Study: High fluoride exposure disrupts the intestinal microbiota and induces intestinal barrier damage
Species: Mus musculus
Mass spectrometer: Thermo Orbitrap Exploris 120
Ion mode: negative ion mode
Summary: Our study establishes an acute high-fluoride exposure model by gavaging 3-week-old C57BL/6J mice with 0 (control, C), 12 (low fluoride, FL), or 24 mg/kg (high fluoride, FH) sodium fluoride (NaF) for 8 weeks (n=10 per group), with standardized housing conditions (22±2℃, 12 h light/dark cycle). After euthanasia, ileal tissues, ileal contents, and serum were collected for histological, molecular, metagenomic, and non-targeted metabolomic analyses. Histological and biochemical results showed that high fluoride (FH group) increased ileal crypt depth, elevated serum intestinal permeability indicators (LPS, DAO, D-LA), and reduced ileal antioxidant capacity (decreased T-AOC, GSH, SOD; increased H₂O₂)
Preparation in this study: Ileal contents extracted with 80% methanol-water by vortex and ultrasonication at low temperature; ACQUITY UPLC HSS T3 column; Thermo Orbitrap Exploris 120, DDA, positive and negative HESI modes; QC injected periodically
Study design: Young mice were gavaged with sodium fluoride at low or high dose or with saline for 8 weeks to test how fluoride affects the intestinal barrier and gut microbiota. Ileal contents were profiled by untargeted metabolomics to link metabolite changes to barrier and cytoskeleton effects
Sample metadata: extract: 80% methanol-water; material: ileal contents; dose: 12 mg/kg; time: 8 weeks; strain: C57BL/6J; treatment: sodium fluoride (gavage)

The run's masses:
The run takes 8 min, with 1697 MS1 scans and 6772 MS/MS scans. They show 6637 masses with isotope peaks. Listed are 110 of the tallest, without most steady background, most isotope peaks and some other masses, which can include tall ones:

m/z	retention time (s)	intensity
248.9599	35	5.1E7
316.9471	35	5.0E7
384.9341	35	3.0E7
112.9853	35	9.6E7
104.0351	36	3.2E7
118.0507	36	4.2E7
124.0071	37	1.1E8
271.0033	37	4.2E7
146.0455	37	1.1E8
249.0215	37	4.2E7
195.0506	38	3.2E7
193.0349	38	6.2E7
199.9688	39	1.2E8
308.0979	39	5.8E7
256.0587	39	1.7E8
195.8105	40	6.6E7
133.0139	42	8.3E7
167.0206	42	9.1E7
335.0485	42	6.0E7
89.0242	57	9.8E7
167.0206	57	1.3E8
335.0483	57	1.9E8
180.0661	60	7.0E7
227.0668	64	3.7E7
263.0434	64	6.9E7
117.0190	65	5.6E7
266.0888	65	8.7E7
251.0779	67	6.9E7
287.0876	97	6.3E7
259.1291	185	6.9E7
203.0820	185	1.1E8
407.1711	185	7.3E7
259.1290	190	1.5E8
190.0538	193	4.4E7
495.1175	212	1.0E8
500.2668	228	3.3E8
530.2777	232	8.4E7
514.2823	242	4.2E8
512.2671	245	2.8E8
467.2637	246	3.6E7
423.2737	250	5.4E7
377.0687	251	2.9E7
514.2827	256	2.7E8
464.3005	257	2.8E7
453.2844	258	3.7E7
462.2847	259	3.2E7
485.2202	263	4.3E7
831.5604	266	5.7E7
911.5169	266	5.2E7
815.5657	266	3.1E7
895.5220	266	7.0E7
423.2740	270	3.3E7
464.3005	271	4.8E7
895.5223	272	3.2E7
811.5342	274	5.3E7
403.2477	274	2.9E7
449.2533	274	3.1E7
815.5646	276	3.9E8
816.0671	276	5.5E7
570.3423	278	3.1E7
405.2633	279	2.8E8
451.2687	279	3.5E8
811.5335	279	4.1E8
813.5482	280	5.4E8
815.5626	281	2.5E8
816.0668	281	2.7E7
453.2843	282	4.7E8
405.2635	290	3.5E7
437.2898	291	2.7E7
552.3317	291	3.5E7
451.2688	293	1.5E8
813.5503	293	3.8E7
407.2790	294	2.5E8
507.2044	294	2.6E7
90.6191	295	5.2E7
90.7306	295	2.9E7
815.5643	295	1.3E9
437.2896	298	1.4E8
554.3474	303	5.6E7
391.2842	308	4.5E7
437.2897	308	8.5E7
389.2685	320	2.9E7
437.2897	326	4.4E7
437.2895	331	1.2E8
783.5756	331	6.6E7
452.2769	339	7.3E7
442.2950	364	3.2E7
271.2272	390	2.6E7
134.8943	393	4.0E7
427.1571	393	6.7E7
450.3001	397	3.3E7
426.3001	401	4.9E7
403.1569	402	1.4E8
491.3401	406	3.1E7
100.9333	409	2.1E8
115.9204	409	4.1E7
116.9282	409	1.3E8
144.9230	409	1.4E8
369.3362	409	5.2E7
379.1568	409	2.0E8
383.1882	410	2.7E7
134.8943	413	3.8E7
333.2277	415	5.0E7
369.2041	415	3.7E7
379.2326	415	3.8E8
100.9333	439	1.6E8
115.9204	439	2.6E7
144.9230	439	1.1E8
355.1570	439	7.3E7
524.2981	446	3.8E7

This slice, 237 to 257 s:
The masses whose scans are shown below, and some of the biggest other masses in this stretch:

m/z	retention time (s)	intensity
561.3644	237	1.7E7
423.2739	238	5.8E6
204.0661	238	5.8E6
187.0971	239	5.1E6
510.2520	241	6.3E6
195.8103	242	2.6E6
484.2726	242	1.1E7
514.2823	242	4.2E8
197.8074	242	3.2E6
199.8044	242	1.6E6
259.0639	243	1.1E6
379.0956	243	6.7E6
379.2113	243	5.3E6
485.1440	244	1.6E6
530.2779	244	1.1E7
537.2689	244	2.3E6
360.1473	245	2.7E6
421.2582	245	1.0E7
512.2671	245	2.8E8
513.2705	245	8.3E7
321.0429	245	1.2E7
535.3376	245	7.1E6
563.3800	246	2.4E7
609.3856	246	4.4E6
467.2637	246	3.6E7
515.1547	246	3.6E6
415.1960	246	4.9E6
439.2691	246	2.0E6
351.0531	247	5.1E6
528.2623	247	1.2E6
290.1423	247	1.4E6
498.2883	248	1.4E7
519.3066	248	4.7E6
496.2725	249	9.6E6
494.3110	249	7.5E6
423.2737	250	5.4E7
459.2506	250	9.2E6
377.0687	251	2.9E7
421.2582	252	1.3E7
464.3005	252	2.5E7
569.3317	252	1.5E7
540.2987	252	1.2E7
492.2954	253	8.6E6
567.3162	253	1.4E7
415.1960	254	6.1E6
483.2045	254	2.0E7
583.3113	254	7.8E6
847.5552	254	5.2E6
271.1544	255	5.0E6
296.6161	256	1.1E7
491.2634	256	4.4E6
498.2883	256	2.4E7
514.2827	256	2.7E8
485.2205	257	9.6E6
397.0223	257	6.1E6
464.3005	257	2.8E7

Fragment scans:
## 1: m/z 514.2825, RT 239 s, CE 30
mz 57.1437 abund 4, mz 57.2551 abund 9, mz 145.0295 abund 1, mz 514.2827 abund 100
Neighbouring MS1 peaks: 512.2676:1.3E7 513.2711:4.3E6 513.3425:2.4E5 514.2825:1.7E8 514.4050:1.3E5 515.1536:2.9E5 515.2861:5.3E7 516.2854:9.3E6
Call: Ion formula probably C26H44NO7S-. A better scan would help confirm this.

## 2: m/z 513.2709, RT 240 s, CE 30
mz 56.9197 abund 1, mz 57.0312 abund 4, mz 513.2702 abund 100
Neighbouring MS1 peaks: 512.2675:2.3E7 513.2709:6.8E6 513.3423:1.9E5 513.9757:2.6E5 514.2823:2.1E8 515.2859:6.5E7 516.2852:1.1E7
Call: Ion formula probably C26H41O10-. This ion alone may not settle the call.

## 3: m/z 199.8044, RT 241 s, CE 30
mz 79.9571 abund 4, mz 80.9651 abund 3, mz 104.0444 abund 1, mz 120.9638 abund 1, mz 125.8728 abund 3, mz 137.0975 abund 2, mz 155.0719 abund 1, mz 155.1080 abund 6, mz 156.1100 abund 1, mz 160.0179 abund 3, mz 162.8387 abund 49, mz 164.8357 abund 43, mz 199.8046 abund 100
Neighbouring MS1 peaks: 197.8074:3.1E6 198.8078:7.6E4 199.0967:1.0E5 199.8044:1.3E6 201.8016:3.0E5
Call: Reads as inorganic or metal-containing ion. (p = 0.80)

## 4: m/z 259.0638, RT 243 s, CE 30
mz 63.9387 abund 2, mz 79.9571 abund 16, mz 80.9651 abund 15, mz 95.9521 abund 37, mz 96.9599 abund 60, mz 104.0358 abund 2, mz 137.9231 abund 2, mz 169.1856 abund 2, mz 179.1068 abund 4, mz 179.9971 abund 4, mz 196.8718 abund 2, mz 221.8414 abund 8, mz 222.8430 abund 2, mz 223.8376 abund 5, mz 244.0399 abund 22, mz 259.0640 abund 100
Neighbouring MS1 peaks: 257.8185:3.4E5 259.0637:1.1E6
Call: C11H15O5S-; most likely C11H16O5S as [M-H]-. No structure assigned. (p = 1.00).
Annotated peaks:
  80.9651 HO3S- loss of C11H14O2
  96.9599 HO4S- loss of C11H14O
  179.1068 C11H15O2- loss of SO3
  244.0399 C10H12O5S-•
  259.0640 C11H15O5S- precursor

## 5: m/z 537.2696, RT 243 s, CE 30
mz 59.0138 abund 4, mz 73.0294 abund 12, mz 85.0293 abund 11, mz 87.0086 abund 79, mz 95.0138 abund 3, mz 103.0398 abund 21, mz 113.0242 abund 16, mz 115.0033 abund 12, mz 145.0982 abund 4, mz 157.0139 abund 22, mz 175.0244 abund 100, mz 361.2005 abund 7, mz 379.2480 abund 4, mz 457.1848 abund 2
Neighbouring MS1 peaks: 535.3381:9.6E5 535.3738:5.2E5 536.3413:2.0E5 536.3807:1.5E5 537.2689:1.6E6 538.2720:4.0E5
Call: C28H41O10- fits the precursor's mass; [M-H]- of C28H42O10. Structure not assigned.
Annotated peaks:
  73.0294 C3H5O2-
  85.0293 C4H5O2-
  87.0086 C3H3O3-
  103.0398 C4H7O3-
  113.0242 C5H5O3-
  115.0033 C4H3O4-
  157.0139 C6H5O5-
  175.0244 C6H7O6-
  361.2005 C21H29O5- loss of C7H12O5

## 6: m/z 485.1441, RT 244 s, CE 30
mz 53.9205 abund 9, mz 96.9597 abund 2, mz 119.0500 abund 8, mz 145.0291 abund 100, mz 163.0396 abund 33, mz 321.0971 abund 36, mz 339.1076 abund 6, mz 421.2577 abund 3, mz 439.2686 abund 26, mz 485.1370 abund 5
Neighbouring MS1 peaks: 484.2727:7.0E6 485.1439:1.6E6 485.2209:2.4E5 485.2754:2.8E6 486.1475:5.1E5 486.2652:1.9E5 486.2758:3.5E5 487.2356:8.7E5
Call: The ion is C25H25O10-. (p = 0.95).
Annotated peaks:
  119.0500 C8H7O-
  145.0291 C9H5O2-
  163.0396 C9H7O3-
  321.0971 C16H17O7- loss of C9H8O3
  339.1076 C16H19O8- loss of C9H6O2

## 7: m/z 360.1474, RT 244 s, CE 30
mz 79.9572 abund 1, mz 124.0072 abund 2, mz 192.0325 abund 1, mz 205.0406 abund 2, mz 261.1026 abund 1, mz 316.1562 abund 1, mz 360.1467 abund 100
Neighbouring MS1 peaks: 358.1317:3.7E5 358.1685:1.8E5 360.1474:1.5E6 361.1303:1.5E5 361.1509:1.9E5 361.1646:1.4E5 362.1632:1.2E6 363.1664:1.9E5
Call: Candidate ion formulas, none certain: C16H26NO6S- 0.14.

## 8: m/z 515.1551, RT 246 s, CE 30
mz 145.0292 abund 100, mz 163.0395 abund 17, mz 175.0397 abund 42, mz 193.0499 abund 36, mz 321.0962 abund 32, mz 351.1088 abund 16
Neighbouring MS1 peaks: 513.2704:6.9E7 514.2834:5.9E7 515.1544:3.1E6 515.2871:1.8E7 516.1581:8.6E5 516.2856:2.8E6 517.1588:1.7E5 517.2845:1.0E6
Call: Ion formula probably C26H27O11-. (p = 0.74) The spectrum may be mixed.
Annotated peaks:
  145.0292 C9H5O2-
  163.0395 C9H7O3-
  175.0397 C10H7O3-
  193.0499 C10H9O4-

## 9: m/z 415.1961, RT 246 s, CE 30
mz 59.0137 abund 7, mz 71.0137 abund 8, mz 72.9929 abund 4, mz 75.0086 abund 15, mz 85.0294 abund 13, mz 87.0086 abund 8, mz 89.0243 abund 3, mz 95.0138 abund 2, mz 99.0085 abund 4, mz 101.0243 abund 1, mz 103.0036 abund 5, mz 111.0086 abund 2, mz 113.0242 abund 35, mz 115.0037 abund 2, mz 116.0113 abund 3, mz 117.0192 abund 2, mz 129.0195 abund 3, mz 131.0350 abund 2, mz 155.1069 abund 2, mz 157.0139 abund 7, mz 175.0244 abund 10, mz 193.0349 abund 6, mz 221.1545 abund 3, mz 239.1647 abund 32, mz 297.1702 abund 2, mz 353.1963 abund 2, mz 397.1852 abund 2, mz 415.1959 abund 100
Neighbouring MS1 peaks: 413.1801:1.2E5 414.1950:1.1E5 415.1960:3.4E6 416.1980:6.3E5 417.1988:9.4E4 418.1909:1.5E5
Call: The ion is C20H31O9-. (p = 1.00).
Annotated peaks:
  59.0137 C2H3O2-
  71.0137 C3H3O2-
  72.9929 C2HO3-
  75.0086 C2H3O3-
  85.0294 C4H5O2-
  87.0086 C3H3O3-
  89.0243 C3H5O3-
  95.0138 C5H3O2-
  99.0085 C4H3O3-
  101.0243 C4H5O3-
  103.0036 C3H3O4-
  111.0086 C5H3O3-
  113.0242 C5H5O3-
  115.0037 C4H3O4-
  117.0192 C4H5O4-
  129.0195 C5H5O4-
  131.0350 C5H7O4-
  155.1069 C9H15O2-
  157.0139 C6H5O5-
  175.0244 C6H7O6-
  193.0349 C6H9O7-
  221.1545 C14H21O2- loss of C6H10O7
  239.1647 C14H23O3- loss of C6H8O6
  297.1702 C16H25O5- loss of C4H6O4
  353.1963 C19H29O6- loss of CH2O3
  397.1852 C20H29O8- loss of H2O
  415.1959 C20H31O9- precursor

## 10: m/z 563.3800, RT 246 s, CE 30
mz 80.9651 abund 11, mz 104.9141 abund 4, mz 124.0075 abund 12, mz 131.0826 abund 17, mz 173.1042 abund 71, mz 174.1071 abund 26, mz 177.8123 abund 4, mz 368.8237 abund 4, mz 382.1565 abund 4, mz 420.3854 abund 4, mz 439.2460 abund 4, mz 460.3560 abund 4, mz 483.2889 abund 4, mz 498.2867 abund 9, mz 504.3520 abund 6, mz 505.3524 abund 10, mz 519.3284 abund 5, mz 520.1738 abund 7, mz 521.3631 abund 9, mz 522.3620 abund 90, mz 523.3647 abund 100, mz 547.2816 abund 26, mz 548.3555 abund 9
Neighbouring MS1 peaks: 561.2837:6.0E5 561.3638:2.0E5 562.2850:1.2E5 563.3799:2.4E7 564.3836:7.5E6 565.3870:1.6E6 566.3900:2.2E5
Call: The ion is C30H51N4O6-.

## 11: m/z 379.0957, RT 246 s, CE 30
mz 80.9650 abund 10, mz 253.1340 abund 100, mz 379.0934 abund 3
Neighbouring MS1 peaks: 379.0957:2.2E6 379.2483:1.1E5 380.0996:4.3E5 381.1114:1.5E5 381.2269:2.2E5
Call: Candidate ion formulas, none certain: C17H19N2O6S- 0.61. The first would be C17H20N2O6S as [M-H]-. If C17H19N2O6S-: assigned ions: 253.1340 C16H17N2O-, 80.9650 HO3S-.

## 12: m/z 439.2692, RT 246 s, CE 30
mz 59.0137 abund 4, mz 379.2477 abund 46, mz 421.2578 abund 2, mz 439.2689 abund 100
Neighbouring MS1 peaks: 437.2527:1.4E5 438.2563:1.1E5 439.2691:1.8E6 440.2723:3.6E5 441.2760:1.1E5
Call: The ion is C24H39O7-. (p = 0.99).
Annotated peaks:
  59.0137 C2H3O2-
  379.2477 C22H35O5- loss of C2H4O2
  421.2578 C24H37O6- loss of H2O
  439.2689 C24H39O7- precursor

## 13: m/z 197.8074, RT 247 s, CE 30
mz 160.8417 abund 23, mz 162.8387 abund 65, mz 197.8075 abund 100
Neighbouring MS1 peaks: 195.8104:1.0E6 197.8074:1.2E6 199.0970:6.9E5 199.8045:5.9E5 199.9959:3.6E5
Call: Reads as inorganic or metal-containing ion. A better scan would help confirm this. (p = 0.78)

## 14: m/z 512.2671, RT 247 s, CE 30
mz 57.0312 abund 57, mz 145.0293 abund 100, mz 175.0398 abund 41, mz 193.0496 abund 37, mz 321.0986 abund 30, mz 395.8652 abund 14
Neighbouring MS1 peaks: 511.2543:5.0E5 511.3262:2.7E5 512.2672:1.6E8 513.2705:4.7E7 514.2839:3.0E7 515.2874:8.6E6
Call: Ion formula probably C26H42NO7S-. This ion alone may not settle the call. (p = 0.53).
Annotated peaks:
  145.0293 C9H5O2-
  175.0398 C10H7O3-
  193.0496 C10H9O4-

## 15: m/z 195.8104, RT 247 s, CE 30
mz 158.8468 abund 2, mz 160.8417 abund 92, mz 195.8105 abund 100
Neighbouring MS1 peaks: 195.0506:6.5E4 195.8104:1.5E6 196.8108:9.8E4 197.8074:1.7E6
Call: Reads as inorganic or metal-containing ion. (p = 0.65)

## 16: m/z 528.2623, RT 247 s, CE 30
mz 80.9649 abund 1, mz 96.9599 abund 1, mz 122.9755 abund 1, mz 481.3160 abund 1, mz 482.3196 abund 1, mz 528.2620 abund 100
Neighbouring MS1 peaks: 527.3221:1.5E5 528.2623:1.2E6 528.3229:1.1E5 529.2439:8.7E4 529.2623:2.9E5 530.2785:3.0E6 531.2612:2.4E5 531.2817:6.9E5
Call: Ion formula probably C26H42NO8S-. A better scan would help confirm this. (p = 0.82).
Annotated peaks:
  80.9649 HO3S-
  96.9599 HO4S-
  122.9755 C2H3O4S-
  528.2620 C26H42NO8S- precursor

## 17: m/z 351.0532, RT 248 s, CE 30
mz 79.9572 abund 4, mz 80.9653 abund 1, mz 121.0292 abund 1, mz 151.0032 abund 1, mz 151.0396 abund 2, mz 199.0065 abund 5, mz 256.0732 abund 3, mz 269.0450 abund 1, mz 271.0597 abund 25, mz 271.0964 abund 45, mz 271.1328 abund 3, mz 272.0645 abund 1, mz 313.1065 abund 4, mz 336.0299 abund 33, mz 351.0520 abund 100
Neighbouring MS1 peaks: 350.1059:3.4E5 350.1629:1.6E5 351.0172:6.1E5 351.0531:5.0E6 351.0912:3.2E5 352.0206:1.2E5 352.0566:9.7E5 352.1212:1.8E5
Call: C16H15O7S-; most likely C16H16O7S as [M-H]-. No structure assigned. (p = 0.90).
Annotated peaks:
  151.0396 C8H7O3-
  199.0065 C8H7O4S- loss of C8H8O3
  271.0597 C15H11O5- loss of CH4O2S
  271.0964 C16H15O4- loss of SO3
  336.0299 C15H12O7S-•
  351.0520 C16H15O7S- precursor

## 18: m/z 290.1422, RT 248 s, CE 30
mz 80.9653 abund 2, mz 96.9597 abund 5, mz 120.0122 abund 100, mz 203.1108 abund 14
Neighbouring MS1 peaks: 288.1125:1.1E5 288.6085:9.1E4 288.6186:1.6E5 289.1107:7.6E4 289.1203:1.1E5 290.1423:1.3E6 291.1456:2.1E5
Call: C13H24NO4S-; most likely C13H25NO4S as [M-H]-. No structure assigned. (p = 0.81). Likely class: Carboxylic acids and derivatives.
Annotated peaks:
  96.9597 HO4S- loss of C13H23N
  120.0122 C3H6NO2S- loss of C10H18O2
  203.1108 C10H19O2S- loss of C3H5NO2

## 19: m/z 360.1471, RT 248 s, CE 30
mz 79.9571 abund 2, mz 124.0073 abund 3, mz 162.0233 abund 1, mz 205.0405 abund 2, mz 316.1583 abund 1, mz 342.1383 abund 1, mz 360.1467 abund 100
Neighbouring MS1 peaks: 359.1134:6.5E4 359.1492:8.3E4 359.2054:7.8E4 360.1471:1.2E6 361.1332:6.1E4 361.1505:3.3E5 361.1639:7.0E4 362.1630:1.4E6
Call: Neutral losses: CO2 to 316.1583. Candidate ion formulas, none certain: C16H26NO6S- 0.84. The first would be C16H27NO6S as [M-H]-. If C16H26NO6S-: assigned ions: 342.1383 C16H24NO5S-, 316.1583 C15H26NO4S-, 162.0233 C5H8NO3S-, 124.0073 C2H6NO3S-.

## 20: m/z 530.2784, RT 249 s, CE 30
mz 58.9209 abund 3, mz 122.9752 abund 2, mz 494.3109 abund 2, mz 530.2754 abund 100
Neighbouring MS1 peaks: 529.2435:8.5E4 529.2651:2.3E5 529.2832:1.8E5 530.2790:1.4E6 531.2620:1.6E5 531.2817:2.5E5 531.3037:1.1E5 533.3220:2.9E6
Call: Ion formula probably C26H44NO8S-. A better scan would help confirm this.

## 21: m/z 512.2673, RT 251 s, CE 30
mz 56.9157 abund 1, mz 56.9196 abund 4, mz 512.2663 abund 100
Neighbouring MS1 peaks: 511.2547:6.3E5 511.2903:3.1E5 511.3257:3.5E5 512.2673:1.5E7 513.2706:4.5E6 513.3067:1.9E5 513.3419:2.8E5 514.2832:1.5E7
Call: Ion formula probably C26H42NO7S-. This ion alone may not settle the call.

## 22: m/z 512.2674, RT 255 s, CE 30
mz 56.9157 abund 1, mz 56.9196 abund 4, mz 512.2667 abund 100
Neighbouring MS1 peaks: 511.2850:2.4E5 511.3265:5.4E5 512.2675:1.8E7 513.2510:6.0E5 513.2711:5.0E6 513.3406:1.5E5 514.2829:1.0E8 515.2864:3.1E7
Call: Ion formula probably C26H42NO7S-. This ion alone may not settle the call.

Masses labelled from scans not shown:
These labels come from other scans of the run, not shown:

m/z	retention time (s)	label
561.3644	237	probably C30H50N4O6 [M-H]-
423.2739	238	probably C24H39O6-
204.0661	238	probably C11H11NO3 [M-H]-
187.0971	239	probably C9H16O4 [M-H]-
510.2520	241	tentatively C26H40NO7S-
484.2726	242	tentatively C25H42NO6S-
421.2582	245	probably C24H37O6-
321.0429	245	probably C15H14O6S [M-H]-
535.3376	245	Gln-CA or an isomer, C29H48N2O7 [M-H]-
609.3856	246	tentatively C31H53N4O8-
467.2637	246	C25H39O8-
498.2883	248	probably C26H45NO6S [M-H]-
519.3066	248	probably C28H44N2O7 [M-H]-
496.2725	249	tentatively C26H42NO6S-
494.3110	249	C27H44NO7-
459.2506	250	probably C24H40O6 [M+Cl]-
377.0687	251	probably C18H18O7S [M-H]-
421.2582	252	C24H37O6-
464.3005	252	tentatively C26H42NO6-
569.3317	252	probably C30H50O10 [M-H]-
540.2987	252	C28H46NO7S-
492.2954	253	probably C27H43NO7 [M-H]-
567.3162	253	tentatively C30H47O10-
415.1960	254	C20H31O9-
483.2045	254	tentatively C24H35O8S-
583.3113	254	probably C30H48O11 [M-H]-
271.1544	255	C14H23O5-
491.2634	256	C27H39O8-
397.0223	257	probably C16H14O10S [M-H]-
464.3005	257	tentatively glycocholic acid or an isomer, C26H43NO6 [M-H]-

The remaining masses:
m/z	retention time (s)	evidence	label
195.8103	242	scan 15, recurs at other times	probably an inorganic or metal-containing ion (perhaps background, or a peak's tail)
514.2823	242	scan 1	tentatively C26H44NO7S-
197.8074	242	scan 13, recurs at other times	probably an inorganic or metal-containing ion (perhaps background, or a peak's tail)
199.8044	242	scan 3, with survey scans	probably an isotope peak of 197.8074
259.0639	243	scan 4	probably C11H16O5S [M-H]-
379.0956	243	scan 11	unlabelled
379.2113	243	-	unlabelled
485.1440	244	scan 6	C25H25O10-
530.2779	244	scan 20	tentatively C26H44NO8S-
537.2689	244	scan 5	probably C28H42O10 [M-H]-
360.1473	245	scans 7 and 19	unlabelled
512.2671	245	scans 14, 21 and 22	tentatively C26H42NO7S-
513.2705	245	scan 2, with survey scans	probably an isotope peak of 512.2671, and not the ion that its scan alone suggests
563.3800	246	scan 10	probably C30H51N4O6-
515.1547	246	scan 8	tentatively C26H27O11- (the spectrum may be mixed)
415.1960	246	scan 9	C20H31O9-
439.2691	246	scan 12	C24H39O7-
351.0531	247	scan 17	probably C16H16O7S [M-H]-
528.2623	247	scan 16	tentatively C26H42NO8S-
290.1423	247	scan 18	probably C13H25NO4S [M-H]-
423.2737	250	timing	probably [M-H]- of the molecule that gives 459.2506 (C24H40O6)
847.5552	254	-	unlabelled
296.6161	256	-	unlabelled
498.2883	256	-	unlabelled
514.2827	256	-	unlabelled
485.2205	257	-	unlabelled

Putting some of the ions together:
- At 250 s, 2 masses probably come from one molecule, C24H40O6: 459.2506 [M+Cl]- and 423.2737 [M-H]-.